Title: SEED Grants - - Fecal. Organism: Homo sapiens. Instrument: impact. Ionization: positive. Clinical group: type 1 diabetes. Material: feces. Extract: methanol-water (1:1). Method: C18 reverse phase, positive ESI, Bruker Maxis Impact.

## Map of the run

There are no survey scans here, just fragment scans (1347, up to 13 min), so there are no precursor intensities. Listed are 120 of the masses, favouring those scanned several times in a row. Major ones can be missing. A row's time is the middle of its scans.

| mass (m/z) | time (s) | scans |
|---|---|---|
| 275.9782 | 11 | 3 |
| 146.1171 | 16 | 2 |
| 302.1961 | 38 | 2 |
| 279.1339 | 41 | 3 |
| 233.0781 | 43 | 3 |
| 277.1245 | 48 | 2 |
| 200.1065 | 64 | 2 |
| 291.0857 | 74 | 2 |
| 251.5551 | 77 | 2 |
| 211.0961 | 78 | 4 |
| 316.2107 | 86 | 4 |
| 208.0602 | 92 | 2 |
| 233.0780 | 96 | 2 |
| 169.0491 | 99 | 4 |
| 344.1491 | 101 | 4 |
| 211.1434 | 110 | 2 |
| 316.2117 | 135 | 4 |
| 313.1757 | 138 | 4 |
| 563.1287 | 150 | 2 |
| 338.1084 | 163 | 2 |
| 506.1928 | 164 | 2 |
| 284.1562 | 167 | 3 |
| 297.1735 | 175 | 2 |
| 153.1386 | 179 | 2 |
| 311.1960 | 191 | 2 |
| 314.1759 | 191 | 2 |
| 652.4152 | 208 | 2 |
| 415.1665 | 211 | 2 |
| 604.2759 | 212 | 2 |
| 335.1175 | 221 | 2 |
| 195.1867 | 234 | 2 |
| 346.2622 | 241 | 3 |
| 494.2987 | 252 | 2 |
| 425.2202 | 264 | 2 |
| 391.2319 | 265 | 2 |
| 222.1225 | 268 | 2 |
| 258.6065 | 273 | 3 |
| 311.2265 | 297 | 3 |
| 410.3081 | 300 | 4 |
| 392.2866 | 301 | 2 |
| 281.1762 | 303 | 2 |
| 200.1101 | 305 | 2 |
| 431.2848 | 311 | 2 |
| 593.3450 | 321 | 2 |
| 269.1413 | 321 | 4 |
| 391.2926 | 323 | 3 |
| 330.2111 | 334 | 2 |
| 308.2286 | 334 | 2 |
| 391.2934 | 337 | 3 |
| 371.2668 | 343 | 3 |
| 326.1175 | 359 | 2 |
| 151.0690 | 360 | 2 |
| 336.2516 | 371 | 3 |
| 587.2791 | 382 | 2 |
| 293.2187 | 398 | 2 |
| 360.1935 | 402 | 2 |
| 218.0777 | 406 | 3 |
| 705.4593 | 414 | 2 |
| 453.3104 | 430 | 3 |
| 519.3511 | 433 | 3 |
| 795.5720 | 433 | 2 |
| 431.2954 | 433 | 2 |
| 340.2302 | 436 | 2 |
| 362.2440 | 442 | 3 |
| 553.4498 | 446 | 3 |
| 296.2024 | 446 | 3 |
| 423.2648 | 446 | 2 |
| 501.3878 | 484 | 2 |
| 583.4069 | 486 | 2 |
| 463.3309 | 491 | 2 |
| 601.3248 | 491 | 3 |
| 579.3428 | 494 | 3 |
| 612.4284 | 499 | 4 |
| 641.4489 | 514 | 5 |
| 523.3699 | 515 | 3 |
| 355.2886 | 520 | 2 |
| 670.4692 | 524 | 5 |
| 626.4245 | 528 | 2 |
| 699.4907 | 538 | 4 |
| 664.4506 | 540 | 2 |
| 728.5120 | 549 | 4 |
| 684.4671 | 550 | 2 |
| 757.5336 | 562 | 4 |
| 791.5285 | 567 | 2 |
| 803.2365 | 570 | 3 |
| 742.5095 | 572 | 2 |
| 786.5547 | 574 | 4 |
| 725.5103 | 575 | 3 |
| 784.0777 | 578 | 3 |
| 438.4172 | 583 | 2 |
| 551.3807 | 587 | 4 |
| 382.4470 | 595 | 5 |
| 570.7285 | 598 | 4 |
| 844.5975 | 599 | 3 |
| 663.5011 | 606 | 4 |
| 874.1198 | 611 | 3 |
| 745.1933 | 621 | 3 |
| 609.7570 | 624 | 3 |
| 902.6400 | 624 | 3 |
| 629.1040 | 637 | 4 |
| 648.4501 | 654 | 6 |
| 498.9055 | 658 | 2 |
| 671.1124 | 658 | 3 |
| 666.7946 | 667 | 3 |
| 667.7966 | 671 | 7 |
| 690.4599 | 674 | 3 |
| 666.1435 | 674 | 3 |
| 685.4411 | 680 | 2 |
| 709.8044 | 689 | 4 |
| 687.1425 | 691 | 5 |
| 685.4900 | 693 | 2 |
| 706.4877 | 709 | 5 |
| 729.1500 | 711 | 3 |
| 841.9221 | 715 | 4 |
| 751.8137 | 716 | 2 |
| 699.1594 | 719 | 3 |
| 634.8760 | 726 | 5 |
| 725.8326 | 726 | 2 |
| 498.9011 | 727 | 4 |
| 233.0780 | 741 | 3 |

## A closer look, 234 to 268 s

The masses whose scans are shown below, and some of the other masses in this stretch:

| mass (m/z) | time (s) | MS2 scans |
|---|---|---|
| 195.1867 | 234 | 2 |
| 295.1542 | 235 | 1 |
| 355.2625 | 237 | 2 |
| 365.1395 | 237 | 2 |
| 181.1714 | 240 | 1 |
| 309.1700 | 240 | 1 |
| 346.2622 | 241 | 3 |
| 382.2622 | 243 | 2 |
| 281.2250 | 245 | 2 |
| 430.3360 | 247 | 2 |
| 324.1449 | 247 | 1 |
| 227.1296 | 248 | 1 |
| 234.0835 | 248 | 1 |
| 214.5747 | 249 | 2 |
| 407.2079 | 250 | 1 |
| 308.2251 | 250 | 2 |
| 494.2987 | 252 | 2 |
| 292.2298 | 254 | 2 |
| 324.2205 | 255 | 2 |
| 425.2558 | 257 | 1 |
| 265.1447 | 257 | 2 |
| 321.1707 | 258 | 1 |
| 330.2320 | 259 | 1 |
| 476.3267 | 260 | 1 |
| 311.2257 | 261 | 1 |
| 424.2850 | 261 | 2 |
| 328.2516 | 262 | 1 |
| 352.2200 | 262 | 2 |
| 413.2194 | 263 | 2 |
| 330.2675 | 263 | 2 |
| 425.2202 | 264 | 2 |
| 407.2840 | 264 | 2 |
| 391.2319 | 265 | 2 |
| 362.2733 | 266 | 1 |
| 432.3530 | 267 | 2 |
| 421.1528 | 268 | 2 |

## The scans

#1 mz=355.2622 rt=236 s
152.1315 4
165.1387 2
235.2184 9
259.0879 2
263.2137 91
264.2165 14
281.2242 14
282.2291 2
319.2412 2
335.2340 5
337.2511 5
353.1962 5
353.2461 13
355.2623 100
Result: Tentative composition C19H35N2O4+.
Peaks:
355.2623 = C19H35N2O4+ (precursor)
337.2511 = C19H33N2O3+
281.2242 = C16H29N2O2+
263.2137 = C16H27N2O+
235.2184 = C15H27N2+

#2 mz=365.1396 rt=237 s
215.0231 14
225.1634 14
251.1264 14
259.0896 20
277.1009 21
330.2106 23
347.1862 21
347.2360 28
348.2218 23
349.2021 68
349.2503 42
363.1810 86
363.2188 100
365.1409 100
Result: Tentative composition C20H22NaO5+. This ion alone may not settle the call.

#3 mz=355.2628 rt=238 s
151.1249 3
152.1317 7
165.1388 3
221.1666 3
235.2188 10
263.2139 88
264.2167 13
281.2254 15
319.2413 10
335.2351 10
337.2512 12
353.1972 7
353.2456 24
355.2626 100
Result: Tentative composition C19H35N2O4+.
Peaks:
337.2512 = C19H33N2O3+
263.2139 = C16H27N2O+
235.2188 = C15H27N2+

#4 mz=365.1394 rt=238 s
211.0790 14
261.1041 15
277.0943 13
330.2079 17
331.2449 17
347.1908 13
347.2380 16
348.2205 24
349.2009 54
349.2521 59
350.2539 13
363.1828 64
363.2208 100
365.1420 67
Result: Tentative composition C20H22NaO5+. This ion alone may not settle the call.

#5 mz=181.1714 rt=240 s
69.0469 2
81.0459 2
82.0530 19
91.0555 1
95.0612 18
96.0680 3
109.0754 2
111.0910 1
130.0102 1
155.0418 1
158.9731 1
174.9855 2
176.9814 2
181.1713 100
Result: Ion C11H21N2+, likely [M+H]+ of C11H20N2; structure open.
Peaks:
181.1713 = C11H21N2+ (precursor)
111.0910 = C6H11N2+
109.0754 = C6H9N2+
95.0612 = C5H7N2+
91.0555 = C7H7+
81.0459 = C4H5N2+
Structure candidates for C11H20N2 [M+H]+, most likely first:
0.06 2-octyl-1H-imidazole, CCCCCCCCc1ncc[nH]1
0.04 5-butyl-2-(2-methylpropyl)-1H-imidazole, CCCCc1cnc(CC(C)C)[nH]1
0.90 something else

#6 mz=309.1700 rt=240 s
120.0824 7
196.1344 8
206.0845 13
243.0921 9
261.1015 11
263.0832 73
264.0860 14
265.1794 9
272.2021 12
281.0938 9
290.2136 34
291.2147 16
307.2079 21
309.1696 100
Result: Losses from the precursor: CO2 to 265.1794.

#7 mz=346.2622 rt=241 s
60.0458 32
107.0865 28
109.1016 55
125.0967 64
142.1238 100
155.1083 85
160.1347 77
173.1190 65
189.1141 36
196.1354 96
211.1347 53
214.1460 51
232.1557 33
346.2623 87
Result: Ion C18H36NO5+, likely [M+H]+ of C18H35NO5; structure open. This scan alone may not settle the call.
Peaks:
232.1557 = C11H22NO4+
160.1347 = C8H18NO2+
142.1238 = C8H16NO+
125.0967 = C8H13O+
109.1016 = C8H13+
107.0865 = C8H11+
60.0458 = C2H6NO+

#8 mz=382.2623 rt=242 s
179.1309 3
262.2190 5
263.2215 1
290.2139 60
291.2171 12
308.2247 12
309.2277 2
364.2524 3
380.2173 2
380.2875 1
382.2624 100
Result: Ion C21H36NO5+, likely [M+H]+ of C21H35NO5; structure open.
Peaks:
382.2624 = C21H36NO5+ (precursor)
308.2247 = C18H30NO3+
290.2139 = C18H28NO2+
262.2190 = C17H28NO+

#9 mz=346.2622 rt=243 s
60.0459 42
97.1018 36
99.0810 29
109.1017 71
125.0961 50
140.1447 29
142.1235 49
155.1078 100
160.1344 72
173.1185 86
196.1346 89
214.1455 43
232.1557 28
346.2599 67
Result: Ion C18H36NO5+, likely [M+H]+ of C18H35NO5; structure open.
Peaks:
346.2599 = C18H36NO5+ (precursor)
232.1557 = C11H22NO4+
214.1455 = C11H20NO3+
173.1185 = C9H17O3+
160.1344 = C8H18NO2+
155.1078 = C9H15O2+
142.1235 = C8H16NO+
140.1447 = C9H18N+
125.0961 = C8H13O+
109.1017 = C8H13+
99.0810 = C6H11O+
97.1018 = C7H13+
60.0459 = C2H6NO+

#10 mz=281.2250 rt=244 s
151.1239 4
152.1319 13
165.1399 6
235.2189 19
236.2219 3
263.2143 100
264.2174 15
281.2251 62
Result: Ion C16H29N2O2+, likely [M+H]+ of C16H28N2O2; structure open. This scan alone may not settle the call.
Peaks:
263.2143 = C16H27N2O+
235.2189 = C15H27N2+
165.1399 = C10H17N2+

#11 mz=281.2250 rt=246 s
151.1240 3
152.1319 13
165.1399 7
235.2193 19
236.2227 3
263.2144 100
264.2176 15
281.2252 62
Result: Composition C16H29N2O2+; not identified further. This scan alone may not settle the call.

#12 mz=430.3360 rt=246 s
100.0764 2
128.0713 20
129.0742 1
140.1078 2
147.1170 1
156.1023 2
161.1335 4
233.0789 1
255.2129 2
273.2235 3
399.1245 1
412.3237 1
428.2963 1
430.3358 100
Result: Ion C27H44NO3+, likely [M+H]+ of C27H43NO3; structure open.
Peaks:
412.3237 = C27H42NO2+
273.2235 = C19H29O+
255.2129 = C19H27+
161.1335 = C12H17+
156.1023 = C8H14NO2+
147.1170 = C11H15+
140.1078 = C8H14NO+
128.0713 = C6H10NO2+
100.0764 = C5H10NO+

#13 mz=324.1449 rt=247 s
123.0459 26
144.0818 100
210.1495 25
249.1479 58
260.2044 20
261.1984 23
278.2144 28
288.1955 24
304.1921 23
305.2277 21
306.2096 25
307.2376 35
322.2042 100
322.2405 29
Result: Tentative composition C16H22NO6+. The call may need more than this one scan.

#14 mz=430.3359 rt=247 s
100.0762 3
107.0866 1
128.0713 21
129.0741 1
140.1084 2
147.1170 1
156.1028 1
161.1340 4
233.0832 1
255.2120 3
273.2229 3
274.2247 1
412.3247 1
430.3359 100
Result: Ion C27H44NO3+, likely [M+H]+ of C27H43NO3; structure open. Class: Steroids and steroid derivatives.
Peaks:
412.3247 = C27H42NO2+
273.2229 = C19H29O+
255.2120 = C19H27+
161.1340 = C12H17+
156.1028 = C8H14NO2+
147.1170 = C11H15+
140.1084 = C8H14NO+
128.0713 = C6H10NO2+
100.0762 = C5H10NO+

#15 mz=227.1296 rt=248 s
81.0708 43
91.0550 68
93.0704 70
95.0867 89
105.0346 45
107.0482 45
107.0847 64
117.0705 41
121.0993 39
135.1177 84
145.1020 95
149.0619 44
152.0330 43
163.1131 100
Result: Ion C12H19O4+, likely [M+H]+ of C12H18O4; structure open. This scan alone may not settle the call.
Peaks:
163.1131 = C11H15O+
145.1020 = C11H13+
135.1177 = C10H15+
121.0993 = C9H13+
117.0705 = C9H9+
107.0847 = C8H11+
107.0482 = C7H7O+
105.0346 = C7H5O+
95.0867 = C7H11+
93.0704 = C7H9+
91.0550 = C7H7+
81.0708 = C6H9+

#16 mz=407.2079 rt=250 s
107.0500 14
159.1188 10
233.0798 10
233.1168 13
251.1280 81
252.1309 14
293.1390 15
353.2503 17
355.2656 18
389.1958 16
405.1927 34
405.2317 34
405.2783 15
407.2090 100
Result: Losses from the precursor: H2O to 389.1958.

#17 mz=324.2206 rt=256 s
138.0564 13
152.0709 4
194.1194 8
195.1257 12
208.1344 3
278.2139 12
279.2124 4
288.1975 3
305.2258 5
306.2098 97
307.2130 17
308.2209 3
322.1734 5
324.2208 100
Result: Formula candidates: C15H34NO4S+, score 0.21. Losses from the precursor: H2O to 306.2098, CH2O2 to 278.2139.

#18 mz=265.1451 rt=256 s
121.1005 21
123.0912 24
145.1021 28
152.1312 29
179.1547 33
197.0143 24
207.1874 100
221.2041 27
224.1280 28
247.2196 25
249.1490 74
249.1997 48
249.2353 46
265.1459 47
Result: Composition C15H21O4+; not identified further. This scan alone may not settle the call. Some main peaks are unassigned, so the spectrum may be mixed.

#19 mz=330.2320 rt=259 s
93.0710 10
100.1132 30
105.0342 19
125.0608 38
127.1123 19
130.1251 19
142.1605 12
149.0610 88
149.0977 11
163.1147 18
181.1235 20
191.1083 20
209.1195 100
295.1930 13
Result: Tentative composition C17H32NO5+. This scan alone may not settle the call.
Peaks:
295.1930 = C17H27O4+
181.1235 = C11H17O2+
149.0610 = C9H9O2+
127.1123 = C8H15O+
125.0608 = C7H9O2+
105.0342 = C7H5O+
93.0710 = C7H9+

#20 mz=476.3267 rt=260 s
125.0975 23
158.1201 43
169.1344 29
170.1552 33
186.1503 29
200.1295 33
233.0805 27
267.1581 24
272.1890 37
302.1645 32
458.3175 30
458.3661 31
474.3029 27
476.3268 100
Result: Losses from the precursor: H2O to 458.3175. By mass alone: 125.0975 C8H13O+.

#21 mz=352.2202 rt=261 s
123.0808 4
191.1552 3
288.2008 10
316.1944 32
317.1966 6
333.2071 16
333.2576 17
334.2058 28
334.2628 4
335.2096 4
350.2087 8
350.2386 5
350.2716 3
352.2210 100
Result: Tentative composition C16H31N3NaO4+. The call may need more than this one scan.

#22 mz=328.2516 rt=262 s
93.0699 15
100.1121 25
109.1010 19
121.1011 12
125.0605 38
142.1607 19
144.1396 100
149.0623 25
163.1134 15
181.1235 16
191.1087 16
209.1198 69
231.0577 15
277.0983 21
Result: By mass alone: 144.1396 C8H18NO+, 100.1121 C6H14N+.

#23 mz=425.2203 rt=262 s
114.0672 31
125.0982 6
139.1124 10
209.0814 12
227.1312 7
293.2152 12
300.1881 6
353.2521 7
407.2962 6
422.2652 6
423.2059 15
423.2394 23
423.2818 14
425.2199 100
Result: No confident match or formula.

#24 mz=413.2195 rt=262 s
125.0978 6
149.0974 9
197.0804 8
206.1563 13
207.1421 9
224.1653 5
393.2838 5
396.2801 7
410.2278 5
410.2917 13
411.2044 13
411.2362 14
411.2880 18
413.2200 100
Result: No confident match or formula.

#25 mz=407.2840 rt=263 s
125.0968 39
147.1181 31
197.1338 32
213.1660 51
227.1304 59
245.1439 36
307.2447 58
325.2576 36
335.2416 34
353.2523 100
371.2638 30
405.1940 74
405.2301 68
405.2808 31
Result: Tentative composition C24H39O5+.

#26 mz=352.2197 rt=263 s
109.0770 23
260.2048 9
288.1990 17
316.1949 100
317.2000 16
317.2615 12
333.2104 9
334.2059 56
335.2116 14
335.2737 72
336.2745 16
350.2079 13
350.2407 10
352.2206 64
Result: Tentative composition C16H31N3NaO4+. The call may need more than this one scan.

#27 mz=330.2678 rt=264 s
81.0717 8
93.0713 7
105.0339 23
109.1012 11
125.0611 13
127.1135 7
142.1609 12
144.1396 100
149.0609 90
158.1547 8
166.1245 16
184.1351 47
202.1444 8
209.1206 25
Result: Tentative composition C18H36NO4+.
Peaks:
202.1444 = C10H20NO3+
158.1547 = C9H20NO+
149.0609 = C9H9O2+
144.1396 = C8H18NO+
125.0611 = C7H9O2+
109.1012 = C8H13+
105.0339 = C7H5O+
93.0713 = C7H9+

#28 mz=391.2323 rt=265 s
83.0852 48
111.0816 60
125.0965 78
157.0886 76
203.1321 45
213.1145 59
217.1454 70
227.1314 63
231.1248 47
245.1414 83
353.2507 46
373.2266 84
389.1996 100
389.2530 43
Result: Tentative composition C19H35O8+. This scan alone may not settle the call.

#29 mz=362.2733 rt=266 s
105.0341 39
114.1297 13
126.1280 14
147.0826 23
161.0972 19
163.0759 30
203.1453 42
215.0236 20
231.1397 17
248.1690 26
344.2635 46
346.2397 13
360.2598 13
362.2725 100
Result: Formula candidates: C19H40NO3S+, score 0.67. Top candidate: [M+H]+ of C19H39NO3S. Under C19H40NO3S+: assigned ions: 346.2397 C18H36NO3S+, 344.2635 C19H38NO2S+, 248.1690 C12H26NO2S+, 231.1397 C12H23O2S+, 203.1453 C11H23OS+, 147.0826 C7H15OS+, 126.1280 C8H16N+, 105.0341 C7H5O+. Losses from the precursor: H2O to 344.2635.

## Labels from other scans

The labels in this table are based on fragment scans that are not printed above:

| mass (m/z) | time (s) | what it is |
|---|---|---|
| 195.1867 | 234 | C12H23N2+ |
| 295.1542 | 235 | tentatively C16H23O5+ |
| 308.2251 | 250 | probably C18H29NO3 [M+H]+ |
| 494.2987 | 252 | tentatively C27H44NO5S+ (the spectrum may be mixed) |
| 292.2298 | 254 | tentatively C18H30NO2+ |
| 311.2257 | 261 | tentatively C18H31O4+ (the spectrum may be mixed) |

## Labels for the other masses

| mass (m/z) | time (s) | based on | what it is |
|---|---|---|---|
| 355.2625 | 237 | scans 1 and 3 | tentatively C19H35N2O4+ |
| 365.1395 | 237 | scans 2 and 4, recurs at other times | tentatively C20H22NaO5+ (perhaps background, or a peak's tail) |
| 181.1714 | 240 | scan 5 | probably C11H20N2 [M+H]+ |
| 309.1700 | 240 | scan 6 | unknown |
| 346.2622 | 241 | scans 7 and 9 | probably C18H35NO5 [M+H]+ |
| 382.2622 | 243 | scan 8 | probably C21H35NO5 [M+H]+ |
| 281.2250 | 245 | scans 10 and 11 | probably C16H28N2O2 [M+H]+ |
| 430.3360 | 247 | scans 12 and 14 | probably C27H43NO3 [M+H]+ |
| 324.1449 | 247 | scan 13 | tentatively C16H22NO6+ |
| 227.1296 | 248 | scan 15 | probably C12H18O4 [M+H]+ |
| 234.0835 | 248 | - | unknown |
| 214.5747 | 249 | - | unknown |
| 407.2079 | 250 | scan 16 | unknown |
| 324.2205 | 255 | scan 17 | unknown |
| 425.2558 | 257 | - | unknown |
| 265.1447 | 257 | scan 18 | probably C15H21O4+ (the spectrum may be mixed) |
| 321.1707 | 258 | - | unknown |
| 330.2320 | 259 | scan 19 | tentatively C17H32NO5+ |
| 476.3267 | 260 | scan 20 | unknown |
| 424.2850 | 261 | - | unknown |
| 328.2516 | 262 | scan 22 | unknown |
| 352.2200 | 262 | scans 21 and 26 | tentatively C16H31N3NaO4+ |
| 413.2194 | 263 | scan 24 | unknown |
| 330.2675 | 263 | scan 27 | tentatively C18H36NO4+ |
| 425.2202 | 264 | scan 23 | unknown |
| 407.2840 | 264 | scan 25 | tentatively C24H39O5+ |
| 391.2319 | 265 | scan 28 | tentatively C19H35O8+ |
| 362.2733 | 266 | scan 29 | unknown |
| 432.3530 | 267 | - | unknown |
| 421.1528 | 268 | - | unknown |